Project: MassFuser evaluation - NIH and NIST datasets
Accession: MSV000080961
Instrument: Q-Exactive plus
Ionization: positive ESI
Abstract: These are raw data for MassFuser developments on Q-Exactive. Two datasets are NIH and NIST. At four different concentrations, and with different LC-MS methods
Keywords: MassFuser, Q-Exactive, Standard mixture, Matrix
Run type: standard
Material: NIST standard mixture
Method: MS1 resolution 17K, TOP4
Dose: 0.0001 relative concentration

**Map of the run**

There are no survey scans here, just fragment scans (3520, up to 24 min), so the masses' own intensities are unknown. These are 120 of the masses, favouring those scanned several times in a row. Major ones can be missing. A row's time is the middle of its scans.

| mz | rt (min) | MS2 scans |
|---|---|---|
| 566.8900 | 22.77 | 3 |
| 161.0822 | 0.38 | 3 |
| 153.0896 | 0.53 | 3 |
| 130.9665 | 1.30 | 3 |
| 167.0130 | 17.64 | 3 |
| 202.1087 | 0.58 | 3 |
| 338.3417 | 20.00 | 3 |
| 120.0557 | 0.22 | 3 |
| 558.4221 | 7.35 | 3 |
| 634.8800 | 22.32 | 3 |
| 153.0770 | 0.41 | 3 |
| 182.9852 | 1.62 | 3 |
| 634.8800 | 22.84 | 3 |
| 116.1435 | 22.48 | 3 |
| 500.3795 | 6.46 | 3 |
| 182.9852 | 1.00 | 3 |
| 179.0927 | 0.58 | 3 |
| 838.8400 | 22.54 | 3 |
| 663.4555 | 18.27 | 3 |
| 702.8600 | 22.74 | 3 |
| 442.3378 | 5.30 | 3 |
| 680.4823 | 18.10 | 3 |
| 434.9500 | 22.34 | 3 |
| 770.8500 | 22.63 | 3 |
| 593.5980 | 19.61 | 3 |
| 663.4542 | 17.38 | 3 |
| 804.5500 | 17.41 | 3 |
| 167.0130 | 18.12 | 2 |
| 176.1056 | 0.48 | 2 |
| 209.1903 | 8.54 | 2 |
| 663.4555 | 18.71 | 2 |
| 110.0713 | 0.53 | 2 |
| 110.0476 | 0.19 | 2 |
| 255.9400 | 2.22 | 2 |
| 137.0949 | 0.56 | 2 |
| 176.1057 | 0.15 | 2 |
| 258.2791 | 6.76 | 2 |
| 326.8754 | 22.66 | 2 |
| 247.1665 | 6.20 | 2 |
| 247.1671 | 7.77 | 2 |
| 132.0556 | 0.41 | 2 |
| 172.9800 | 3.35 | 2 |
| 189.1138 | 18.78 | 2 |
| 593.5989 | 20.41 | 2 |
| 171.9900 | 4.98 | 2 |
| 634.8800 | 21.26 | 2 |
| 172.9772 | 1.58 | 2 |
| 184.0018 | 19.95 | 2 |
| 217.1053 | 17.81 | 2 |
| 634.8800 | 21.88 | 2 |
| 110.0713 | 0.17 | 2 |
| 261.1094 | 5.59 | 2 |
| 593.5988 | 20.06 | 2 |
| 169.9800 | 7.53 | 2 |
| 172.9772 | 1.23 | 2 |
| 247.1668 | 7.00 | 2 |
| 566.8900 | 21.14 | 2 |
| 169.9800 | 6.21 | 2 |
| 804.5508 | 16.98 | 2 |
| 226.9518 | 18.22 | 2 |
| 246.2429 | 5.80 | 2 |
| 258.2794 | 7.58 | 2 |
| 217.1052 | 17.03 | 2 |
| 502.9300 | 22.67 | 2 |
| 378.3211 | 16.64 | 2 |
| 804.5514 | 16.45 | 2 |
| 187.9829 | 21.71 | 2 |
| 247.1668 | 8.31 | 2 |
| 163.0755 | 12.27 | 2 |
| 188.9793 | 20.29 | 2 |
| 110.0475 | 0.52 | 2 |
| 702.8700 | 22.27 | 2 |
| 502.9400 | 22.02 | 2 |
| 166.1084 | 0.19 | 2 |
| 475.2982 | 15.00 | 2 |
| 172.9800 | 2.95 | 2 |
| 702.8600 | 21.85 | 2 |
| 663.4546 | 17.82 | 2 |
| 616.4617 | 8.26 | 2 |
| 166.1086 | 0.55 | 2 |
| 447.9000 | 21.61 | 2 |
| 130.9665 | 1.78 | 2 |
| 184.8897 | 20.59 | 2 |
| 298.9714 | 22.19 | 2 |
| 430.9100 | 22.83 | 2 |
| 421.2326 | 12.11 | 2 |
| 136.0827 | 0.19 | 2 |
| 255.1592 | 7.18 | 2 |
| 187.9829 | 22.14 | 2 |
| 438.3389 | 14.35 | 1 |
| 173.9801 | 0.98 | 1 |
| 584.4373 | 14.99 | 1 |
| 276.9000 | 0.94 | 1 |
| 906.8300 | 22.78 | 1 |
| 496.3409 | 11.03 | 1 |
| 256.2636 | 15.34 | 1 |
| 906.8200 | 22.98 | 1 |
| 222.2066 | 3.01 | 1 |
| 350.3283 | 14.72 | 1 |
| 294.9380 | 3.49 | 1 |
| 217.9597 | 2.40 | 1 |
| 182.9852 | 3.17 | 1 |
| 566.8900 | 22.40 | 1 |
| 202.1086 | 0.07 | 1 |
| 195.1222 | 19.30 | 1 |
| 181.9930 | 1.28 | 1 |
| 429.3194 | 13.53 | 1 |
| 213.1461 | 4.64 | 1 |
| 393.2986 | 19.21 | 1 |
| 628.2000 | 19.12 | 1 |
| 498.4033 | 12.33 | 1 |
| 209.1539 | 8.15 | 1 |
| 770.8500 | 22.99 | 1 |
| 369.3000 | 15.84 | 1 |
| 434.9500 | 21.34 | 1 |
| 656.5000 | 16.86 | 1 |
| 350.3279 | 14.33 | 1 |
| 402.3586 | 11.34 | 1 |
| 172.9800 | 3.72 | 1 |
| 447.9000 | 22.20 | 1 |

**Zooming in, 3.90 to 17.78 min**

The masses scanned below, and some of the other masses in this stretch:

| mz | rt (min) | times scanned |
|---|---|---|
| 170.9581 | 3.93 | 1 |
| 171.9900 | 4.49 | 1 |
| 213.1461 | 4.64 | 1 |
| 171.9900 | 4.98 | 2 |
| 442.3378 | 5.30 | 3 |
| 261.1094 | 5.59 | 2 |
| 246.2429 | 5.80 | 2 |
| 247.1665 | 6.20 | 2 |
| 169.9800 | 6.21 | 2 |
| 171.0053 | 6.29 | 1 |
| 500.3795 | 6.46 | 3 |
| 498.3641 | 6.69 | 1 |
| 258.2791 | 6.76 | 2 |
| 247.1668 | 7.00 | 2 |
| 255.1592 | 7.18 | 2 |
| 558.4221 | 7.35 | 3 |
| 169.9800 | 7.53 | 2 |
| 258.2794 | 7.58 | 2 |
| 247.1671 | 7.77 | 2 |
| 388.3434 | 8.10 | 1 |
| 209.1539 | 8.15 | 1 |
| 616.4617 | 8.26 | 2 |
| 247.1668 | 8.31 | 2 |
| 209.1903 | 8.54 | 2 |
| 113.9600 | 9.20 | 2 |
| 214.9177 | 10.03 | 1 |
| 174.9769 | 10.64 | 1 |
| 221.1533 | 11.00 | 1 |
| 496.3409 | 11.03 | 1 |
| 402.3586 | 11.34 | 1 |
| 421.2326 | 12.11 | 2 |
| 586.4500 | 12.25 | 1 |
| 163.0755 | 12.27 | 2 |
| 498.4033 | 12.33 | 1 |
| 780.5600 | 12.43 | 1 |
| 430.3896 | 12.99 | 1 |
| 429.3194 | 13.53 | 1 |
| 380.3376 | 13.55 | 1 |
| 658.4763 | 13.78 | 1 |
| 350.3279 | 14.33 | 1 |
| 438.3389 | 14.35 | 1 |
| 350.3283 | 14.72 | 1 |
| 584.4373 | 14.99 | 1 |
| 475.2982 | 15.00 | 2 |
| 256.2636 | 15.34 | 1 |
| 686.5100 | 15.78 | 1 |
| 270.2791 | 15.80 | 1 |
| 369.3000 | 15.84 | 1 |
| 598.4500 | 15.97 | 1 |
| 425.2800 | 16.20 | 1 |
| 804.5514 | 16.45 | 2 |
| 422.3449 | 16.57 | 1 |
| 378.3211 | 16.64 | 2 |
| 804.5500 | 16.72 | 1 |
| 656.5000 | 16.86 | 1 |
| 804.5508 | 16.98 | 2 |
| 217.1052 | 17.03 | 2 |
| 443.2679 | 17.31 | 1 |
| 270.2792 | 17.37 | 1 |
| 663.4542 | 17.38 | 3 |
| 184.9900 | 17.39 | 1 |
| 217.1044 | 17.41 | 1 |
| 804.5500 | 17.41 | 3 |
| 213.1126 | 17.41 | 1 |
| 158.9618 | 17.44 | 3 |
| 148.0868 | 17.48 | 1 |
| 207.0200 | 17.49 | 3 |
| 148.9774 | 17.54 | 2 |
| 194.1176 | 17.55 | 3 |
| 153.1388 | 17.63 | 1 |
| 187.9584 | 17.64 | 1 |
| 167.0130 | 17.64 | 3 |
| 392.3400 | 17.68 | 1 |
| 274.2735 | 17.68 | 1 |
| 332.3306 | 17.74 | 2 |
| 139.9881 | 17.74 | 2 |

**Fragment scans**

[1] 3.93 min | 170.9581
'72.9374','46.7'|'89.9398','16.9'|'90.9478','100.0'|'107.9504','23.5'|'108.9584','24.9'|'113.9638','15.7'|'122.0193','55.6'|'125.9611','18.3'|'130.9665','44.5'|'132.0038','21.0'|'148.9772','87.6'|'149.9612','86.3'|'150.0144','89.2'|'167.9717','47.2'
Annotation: Likely inorganic or metal-containing ion. Confidence 0.80.

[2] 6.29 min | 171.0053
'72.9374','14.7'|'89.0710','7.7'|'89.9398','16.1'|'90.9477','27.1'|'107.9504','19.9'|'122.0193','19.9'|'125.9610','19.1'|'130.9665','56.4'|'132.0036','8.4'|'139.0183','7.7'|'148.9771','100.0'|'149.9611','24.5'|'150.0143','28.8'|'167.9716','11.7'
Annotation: Likely inorganic or metal-containing ion. Confidence 0.80.

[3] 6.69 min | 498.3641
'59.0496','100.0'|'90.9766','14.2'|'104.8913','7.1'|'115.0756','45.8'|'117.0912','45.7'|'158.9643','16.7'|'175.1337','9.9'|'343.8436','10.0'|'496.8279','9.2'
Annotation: Ion C24H52NO9+, likely [M+NH4]+ of C24H48O9; structure open. Confidence 0.85.
Peak assignments: m/z 175.1337 C9H19O3+; m/z 117.0912 C6H13O2+; m/z 115.0756 C6H11O2+; m/z 59.0496 C3H7O+

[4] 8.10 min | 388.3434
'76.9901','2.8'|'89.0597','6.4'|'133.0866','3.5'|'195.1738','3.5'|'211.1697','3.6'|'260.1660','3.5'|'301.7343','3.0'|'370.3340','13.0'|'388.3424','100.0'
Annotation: Best ion formula, uncertain: C22H46NO4+. Confidence 0.73.
Peak assignments: m/z 388.3424 precursor; m/z 370.3340 C22H44NO3+ (loss of H2O); m/z 211.1697 C13H23O2+; m/z 195.1738 C13H23O+

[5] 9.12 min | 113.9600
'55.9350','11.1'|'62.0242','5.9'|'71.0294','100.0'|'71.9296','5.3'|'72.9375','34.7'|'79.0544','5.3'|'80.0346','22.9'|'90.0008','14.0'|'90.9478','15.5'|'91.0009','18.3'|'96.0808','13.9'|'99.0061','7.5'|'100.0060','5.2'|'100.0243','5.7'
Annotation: Formula: undetermined. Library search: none.

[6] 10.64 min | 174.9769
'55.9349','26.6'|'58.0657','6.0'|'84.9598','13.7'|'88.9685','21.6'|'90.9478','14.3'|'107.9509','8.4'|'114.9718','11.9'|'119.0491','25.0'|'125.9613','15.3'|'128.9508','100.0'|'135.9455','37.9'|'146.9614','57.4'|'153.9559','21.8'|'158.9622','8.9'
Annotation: Likely inorganic or metal-containing ion. Confidence 0.80.

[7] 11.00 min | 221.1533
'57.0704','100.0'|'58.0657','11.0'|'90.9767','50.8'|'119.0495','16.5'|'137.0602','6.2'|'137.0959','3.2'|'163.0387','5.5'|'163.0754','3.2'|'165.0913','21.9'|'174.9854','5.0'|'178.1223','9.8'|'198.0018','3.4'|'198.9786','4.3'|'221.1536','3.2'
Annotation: Likely 2,6-Di-tert-butyl-1,4-benzoquinone, CC(C)(C)C1=CC(=O)C=C(C(C)(C)C)C1=O (C14H20O2, [M+H]+). Confidence 0.82.
Peak assignments: m/z 221.1536 precursor; m/z 165.0913 C10H13O2+ (loss of C4H8); m/z 137.0602 C8H9O2+ (loss of C6H12); m/z 119.0495 C8H7O+ (loss of C6H14O); m/z 57.0704 C4H9+ (loss of C10H12O2)
Candidates for C14H20O2 [M+H]+, with the chance of each: 2,6-Di-tert-butyl-1,4-benzoquinone, CC(C)(C)C1=CC(=O)C=C(C(C)(C)C)C1=O (82%); CC(C)(C)C1=CC(=O)C(C(C)(C)C)=CC1=O (7%); other (11%)

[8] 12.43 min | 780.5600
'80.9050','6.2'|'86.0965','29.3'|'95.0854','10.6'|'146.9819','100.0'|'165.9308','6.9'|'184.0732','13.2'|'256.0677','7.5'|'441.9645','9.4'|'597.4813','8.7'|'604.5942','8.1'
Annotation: Formula: undetermined. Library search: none.

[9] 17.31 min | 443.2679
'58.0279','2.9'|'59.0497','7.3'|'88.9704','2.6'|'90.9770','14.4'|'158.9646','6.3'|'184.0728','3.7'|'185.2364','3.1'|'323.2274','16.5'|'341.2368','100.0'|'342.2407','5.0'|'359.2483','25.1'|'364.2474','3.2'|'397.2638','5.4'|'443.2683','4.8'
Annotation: Candidate ion formulas, none certain: C22H40N2O5P+ 0.13. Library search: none.

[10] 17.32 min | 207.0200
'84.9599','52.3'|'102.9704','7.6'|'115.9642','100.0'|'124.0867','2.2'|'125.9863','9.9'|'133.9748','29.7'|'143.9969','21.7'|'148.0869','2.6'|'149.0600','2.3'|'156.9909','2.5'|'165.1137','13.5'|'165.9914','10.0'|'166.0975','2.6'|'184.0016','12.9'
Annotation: Likely inorganic or metal-containing ion. Confidence 0.80.

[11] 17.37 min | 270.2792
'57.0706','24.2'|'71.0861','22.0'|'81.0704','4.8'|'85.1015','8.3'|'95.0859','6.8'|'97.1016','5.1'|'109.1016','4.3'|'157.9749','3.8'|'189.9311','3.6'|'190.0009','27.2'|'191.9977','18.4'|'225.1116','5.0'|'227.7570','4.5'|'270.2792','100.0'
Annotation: Best ion formula, uncertain: C17H36NO+.

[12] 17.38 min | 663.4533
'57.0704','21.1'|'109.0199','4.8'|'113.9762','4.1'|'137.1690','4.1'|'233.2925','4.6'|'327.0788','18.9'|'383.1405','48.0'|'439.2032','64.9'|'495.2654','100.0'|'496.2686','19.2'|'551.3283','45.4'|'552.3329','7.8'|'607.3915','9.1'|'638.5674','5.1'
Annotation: Likely Tris(2,4-di-tert-butylphenyl)phosphate, CC(C)(C)c1ccc(OP(=O)(Oc2ccc(C(C)(C)C)cc2C(C)(C)C)Oc2ccc(C(C)(C)C)cc2C(C)(C)C)c(C(C)(C)C)c1 (C42H63O4P, [M+H]+). Confidence 0.81. Likely class: Organic phosphoric acids and derivatives.
Peak assignments: m/z 607.3915 C38H56O4P+ (loss of C4H8); m/z 551.3283 C34H48O4P+ (loss of C8H16); m/z 495.2654 C30H40O4P+ (loss of C12H24); m/z 439.2032 C26H32O4P+; m/z 383.1405 C22H24O4P+; m/z 57.0704 C4H9+
Candidates for C42H63O4P [M+H]+, with the chance of each: Tris(2,4-di-tert-butylphenyl)phosphate, CC(C)(C)c1ccc(OP(=O)(Oc2ccc(C(C)(C)C)cc2C(C)(C)C)Oc2ccc(C(C)(C)C)cc2C(C)(C)C)c(C(C)(C)C)c1 (81%); other (19%)

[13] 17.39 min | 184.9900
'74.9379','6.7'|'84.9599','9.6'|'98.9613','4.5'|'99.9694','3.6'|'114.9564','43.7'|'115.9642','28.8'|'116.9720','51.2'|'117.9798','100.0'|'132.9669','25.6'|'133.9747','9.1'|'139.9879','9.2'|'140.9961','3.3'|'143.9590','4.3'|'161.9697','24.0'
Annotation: Likely inorganic or metal-containing ion. Confidence 0.80.

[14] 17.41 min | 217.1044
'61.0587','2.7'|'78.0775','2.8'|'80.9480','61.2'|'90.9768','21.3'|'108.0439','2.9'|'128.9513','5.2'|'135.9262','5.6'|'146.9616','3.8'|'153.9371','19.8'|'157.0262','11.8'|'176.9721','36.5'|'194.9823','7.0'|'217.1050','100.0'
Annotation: Likely inorganic or metal-containing ion. Confidence 0.80.

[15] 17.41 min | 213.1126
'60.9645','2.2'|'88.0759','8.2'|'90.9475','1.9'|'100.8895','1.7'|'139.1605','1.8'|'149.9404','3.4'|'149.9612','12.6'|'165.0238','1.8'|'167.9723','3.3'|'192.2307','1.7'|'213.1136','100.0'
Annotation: Likely inorganic or metal-containing ion. A better scan would help confirm this. Confidence 0.78.

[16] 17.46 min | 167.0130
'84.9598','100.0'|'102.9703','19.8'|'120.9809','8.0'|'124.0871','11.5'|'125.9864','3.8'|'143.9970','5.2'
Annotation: Likely inorganic or metal-containing ion. Confidence 0.80.

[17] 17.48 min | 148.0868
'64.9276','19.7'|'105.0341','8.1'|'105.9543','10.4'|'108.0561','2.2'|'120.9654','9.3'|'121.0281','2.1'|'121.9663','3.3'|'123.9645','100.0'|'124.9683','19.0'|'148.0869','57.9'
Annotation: Best ion formula, uncertain: C8H10N3+. The call may need more than this one scan. Some main peaks are unassigned, so the spectrum may be mixed.

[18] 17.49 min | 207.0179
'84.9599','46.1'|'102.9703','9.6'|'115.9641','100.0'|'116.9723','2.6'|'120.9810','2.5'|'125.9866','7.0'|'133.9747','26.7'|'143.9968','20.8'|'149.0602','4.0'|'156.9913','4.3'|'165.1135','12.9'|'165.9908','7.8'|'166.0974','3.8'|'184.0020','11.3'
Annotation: Likely inorganic or metal-containing ion. Confidence 0.80.

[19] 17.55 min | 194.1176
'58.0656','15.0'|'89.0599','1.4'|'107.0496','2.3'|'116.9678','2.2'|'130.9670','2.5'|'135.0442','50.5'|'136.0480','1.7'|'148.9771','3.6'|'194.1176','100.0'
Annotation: [M]+ of C11H16NO2; best candidate, uncertain: (4-carboxyphenyl)methyl-trimethylazanium, C[N+](C)(C)Cc1ccc(C(=O)O)cc1. Confidence 0.57.
Peak assignments: m/z 194.1176 precursor; m/z 135.0442 C8H7O2+ (loss of C3H9N); m/z 107.0496 C7H7O+ (loss of C4H9NO); m/z 58.0656 C3H8N+ (loss of C8H8O2)
Candidates for C11H16NO2 [M]+, with the chance of each: (4-carboxyphenyl)methyl-trimethylazanium, C[N+](C)(C)Cc1ccc(C(=O)O)cc1 (57%); (3-carboxyphenyl)methyl-trimethylazanium, C[N+](C)(C)Cc1cccc(C(=O)O)c1 (6%); other (37%)

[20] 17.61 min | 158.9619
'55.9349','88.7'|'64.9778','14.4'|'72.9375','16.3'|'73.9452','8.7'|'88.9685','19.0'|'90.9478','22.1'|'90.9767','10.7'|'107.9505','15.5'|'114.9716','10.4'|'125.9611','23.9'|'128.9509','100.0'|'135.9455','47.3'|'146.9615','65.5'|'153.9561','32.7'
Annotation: Likely salt cluster ion. Confidence 0.80.

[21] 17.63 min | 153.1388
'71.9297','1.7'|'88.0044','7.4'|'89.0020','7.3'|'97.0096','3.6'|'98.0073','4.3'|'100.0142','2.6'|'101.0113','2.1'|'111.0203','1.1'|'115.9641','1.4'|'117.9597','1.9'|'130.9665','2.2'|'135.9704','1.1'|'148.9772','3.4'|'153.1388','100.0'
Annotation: Best ion formula, uncertain: C9H17N2+. This ion alone may not settle the call.

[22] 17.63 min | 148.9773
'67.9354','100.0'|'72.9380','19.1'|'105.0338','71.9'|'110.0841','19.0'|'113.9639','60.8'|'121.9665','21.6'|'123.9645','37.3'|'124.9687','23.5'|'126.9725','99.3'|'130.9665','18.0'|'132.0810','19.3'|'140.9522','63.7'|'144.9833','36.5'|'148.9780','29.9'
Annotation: Likely inorganic or metal-containing ion. Confidence 0.80.

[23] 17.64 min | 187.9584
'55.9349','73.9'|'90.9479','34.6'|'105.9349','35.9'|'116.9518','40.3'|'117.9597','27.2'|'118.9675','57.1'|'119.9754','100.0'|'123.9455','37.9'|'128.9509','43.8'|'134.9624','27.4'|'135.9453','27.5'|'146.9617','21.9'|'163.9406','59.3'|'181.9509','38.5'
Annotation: Likely inorganic or metal-containing ion. Confidence 0.80.

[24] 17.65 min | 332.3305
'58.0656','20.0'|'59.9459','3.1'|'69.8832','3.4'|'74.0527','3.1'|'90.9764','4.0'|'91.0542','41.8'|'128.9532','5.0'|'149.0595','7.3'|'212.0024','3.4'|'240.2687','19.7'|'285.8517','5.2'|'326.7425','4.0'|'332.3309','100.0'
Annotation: Likely Benzyl-dimethyl-tetradecylammonium, CCCCCCCCCCCCCC[N+](C)(C)Cc1ccccc1 or a close isomer (C23H42N, [M]+). A better scan would help confirm this. Confidence 0.73.
Peak assignments: m/z 332.3309 precursor; m/z 240.2687 C16H34N+ (loss of C7H8); m/z 91.0542 C7H7+; m/z 58.0656 C3H8N+

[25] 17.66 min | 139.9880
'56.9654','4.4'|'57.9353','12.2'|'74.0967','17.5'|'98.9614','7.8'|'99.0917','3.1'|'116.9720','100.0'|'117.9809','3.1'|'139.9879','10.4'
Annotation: Reads as nickel adduct ion (NiC4H6N2+). Confidence 0.60.

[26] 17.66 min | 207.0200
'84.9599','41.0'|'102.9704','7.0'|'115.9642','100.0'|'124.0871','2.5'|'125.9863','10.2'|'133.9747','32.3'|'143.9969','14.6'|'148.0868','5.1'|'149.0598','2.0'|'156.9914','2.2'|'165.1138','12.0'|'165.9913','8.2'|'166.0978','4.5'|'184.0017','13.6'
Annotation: Likely inorganic or metal-containing ion. Confidence 0.80.

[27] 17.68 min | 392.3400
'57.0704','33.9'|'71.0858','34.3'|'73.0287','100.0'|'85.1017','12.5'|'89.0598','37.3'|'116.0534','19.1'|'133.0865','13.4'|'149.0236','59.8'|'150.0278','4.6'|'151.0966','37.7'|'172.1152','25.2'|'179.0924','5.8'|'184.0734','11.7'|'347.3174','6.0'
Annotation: Ion C21H46NO5+, likely [M+NH4]+ of C21H42O5; structure open. Confidence 0.75.
Peak assignments: m/z 347.3174 C20H43O4+ (loss of CH3NO); m/z 179.0924 C7H15O5+; m/z 151.0966 C6H15O4+; m/z 85.1017 C6H13+; m/z 73.0287 C3H5O2+; m/z 71.0858 C5H11+; m/z 57.0704 C4H9+
Candidates for C21H42O5 [M+NH4]+, with the chance of each: CCCCCCCCCCCCCCOCCOCCOCCOC=O (in silico) (17%); other (83%)

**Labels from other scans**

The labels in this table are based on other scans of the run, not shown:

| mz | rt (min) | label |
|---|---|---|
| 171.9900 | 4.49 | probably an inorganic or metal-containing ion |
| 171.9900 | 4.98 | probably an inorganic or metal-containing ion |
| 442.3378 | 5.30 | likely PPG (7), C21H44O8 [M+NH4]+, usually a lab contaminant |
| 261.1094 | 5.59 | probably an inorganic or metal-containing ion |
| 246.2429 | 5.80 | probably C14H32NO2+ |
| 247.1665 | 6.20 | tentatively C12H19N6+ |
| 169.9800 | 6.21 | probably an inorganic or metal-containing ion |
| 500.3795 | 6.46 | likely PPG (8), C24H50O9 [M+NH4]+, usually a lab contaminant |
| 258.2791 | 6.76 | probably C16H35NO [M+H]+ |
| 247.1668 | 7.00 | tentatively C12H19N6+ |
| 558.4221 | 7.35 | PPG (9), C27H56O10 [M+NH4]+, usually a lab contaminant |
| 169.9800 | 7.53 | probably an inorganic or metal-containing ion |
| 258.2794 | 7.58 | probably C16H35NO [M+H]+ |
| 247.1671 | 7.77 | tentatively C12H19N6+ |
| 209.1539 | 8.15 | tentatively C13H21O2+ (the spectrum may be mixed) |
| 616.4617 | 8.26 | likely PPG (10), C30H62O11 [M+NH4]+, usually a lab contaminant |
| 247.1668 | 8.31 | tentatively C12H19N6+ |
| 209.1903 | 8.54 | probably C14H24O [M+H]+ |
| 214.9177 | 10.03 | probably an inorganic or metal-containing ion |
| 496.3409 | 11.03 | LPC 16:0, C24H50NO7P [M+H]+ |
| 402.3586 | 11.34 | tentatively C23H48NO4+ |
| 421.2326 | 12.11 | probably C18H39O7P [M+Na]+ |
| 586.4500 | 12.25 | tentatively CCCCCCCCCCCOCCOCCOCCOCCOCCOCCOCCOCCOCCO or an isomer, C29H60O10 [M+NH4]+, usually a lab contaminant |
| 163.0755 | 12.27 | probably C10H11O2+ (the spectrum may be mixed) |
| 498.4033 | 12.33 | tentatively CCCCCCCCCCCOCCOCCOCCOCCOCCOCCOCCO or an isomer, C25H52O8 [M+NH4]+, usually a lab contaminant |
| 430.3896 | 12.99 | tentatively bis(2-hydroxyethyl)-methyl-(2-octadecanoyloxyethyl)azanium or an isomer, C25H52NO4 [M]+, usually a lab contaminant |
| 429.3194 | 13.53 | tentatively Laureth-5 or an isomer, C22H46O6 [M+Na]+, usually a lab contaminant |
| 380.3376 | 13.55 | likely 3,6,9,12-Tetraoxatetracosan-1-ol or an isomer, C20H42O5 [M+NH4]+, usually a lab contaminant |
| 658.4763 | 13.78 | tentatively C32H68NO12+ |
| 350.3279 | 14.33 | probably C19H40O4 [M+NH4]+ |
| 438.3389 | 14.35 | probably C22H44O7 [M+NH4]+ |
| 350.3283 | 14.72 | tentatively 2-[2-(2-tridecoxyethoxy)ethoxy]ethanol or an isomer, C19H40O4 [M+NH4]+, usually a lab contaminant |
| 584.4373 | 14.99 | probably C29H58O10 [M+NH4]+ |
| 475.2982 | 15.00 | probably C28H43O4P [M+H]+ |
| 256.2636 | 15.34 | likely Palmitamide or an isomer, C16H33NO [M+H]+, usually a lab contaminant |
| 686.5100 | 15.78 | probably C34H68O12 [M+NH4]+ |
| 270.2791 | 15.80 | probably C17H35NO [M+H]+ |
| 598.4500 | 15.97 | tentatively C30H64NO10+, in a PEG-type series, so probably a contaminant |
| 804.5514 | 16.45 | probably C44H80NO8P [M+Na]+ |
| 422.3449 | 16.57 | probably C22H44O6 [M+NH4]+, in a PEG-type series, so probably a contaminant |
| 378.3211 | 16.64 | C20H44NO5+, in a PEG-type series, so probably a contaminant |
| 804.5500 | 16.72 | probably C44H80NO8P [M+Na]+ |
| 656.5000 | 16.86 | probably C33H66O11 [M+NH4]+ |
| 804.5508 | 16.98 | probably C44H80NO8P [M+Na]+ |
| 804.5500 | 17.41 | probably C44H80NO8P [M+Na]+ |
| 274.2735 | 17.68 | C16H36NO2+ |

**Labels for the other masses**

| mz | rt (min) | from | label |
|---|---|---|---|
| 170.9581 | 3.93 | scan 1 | probably an inorganic or metal-containing ion |
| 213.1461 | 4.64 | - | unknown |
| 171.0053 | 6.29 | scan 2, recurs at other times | probably an inorganic or metal-containing ion (perhaps background, or a peak's tail) |
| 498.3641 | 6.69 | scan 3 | probably C24H48O9 [M+NH4]+ |
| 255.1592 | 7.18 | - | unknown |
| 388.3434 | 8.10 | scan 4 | tentatively C22H46NO4+ |
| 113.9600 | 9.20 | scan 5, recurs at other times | unknown (perhaps background, or a peak's tail) |
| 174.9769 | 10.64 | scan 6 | probably an inorganic or metal-containing ion |
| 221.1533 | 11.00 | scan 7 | likely 2,6-Di-tert-butyl-1,4-benzoquinone, C14H20O2 [M+H]+, usually a lab contaminant |
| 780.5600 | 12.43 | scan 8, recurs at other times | unknown (perhaps background, or a peak's tail) |
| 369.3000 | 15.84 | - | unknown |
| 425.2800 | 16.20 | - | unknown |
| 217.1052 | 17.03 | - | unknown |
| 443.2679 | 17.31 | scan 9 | unknown |
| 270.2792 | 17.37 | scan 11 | tentatively C17H36NO+ |
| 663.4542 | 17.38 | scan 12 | likely Tris(2,4-di-tert-butylphenyl)phosphate, C42H63O4P [M+H]+, usually a lab contaminant |
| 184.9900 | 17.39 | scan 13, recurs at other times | probably an inorganic or metal-containing ion (perhaps background, or a peak's tail) |
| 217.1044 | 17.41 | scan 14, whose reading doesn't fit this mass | unknown |
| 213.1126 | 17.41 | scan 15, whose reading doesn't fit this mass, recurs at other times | unknown (perhaps background, or a peak's tail) |
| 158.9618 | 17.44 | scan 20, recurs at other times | probably a salt cluster ion (perhaps background, or a peak's tail) |
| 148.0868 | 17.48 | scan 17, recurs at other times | tentatively C8H10N3+ (the spectrum may be mixed) (perhaps background, or a peak's tail) |
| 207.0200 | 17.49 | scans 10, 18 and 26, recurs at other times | probably an inorganic or metal-containing ion (perhaps background, or a peak's tail) |
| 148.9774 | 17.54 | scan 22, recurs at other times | probably an inorganic or metal-containing ion (perhaps background, or a peak's tail) |
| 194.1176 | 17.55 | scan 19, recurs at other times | tentatively (4-carboxyphenyl)methyl-trimethylazanium, C11H16NO2 [M]+, usually a lab contaminant (perhaps background, or a peak's tail) |
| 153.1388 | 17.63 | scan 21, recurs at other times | tentatively C9H17N2+ (perhaps background, or a peak's tail) |
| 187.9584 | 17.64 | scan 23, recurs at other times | probably an inorganic or metal-containing ion (perhaps background, or a peak's tail) |
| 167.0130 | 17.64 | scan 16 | probably an inorganic or metal-containing ion |
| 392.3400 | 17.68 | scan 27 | probably C21H42O5 [M+NH4]+ |
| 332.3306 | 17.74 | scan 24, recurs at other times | likely Benzyl-dimethyl-tetradecylammonium or an isomer, C23H42N [M]+, usually a lab contaminant (perhaps background, or a peak's tail) |
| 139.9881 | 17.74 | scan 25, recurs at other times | probably a nickel adduct ion (perhaps background, or a peak's tail) |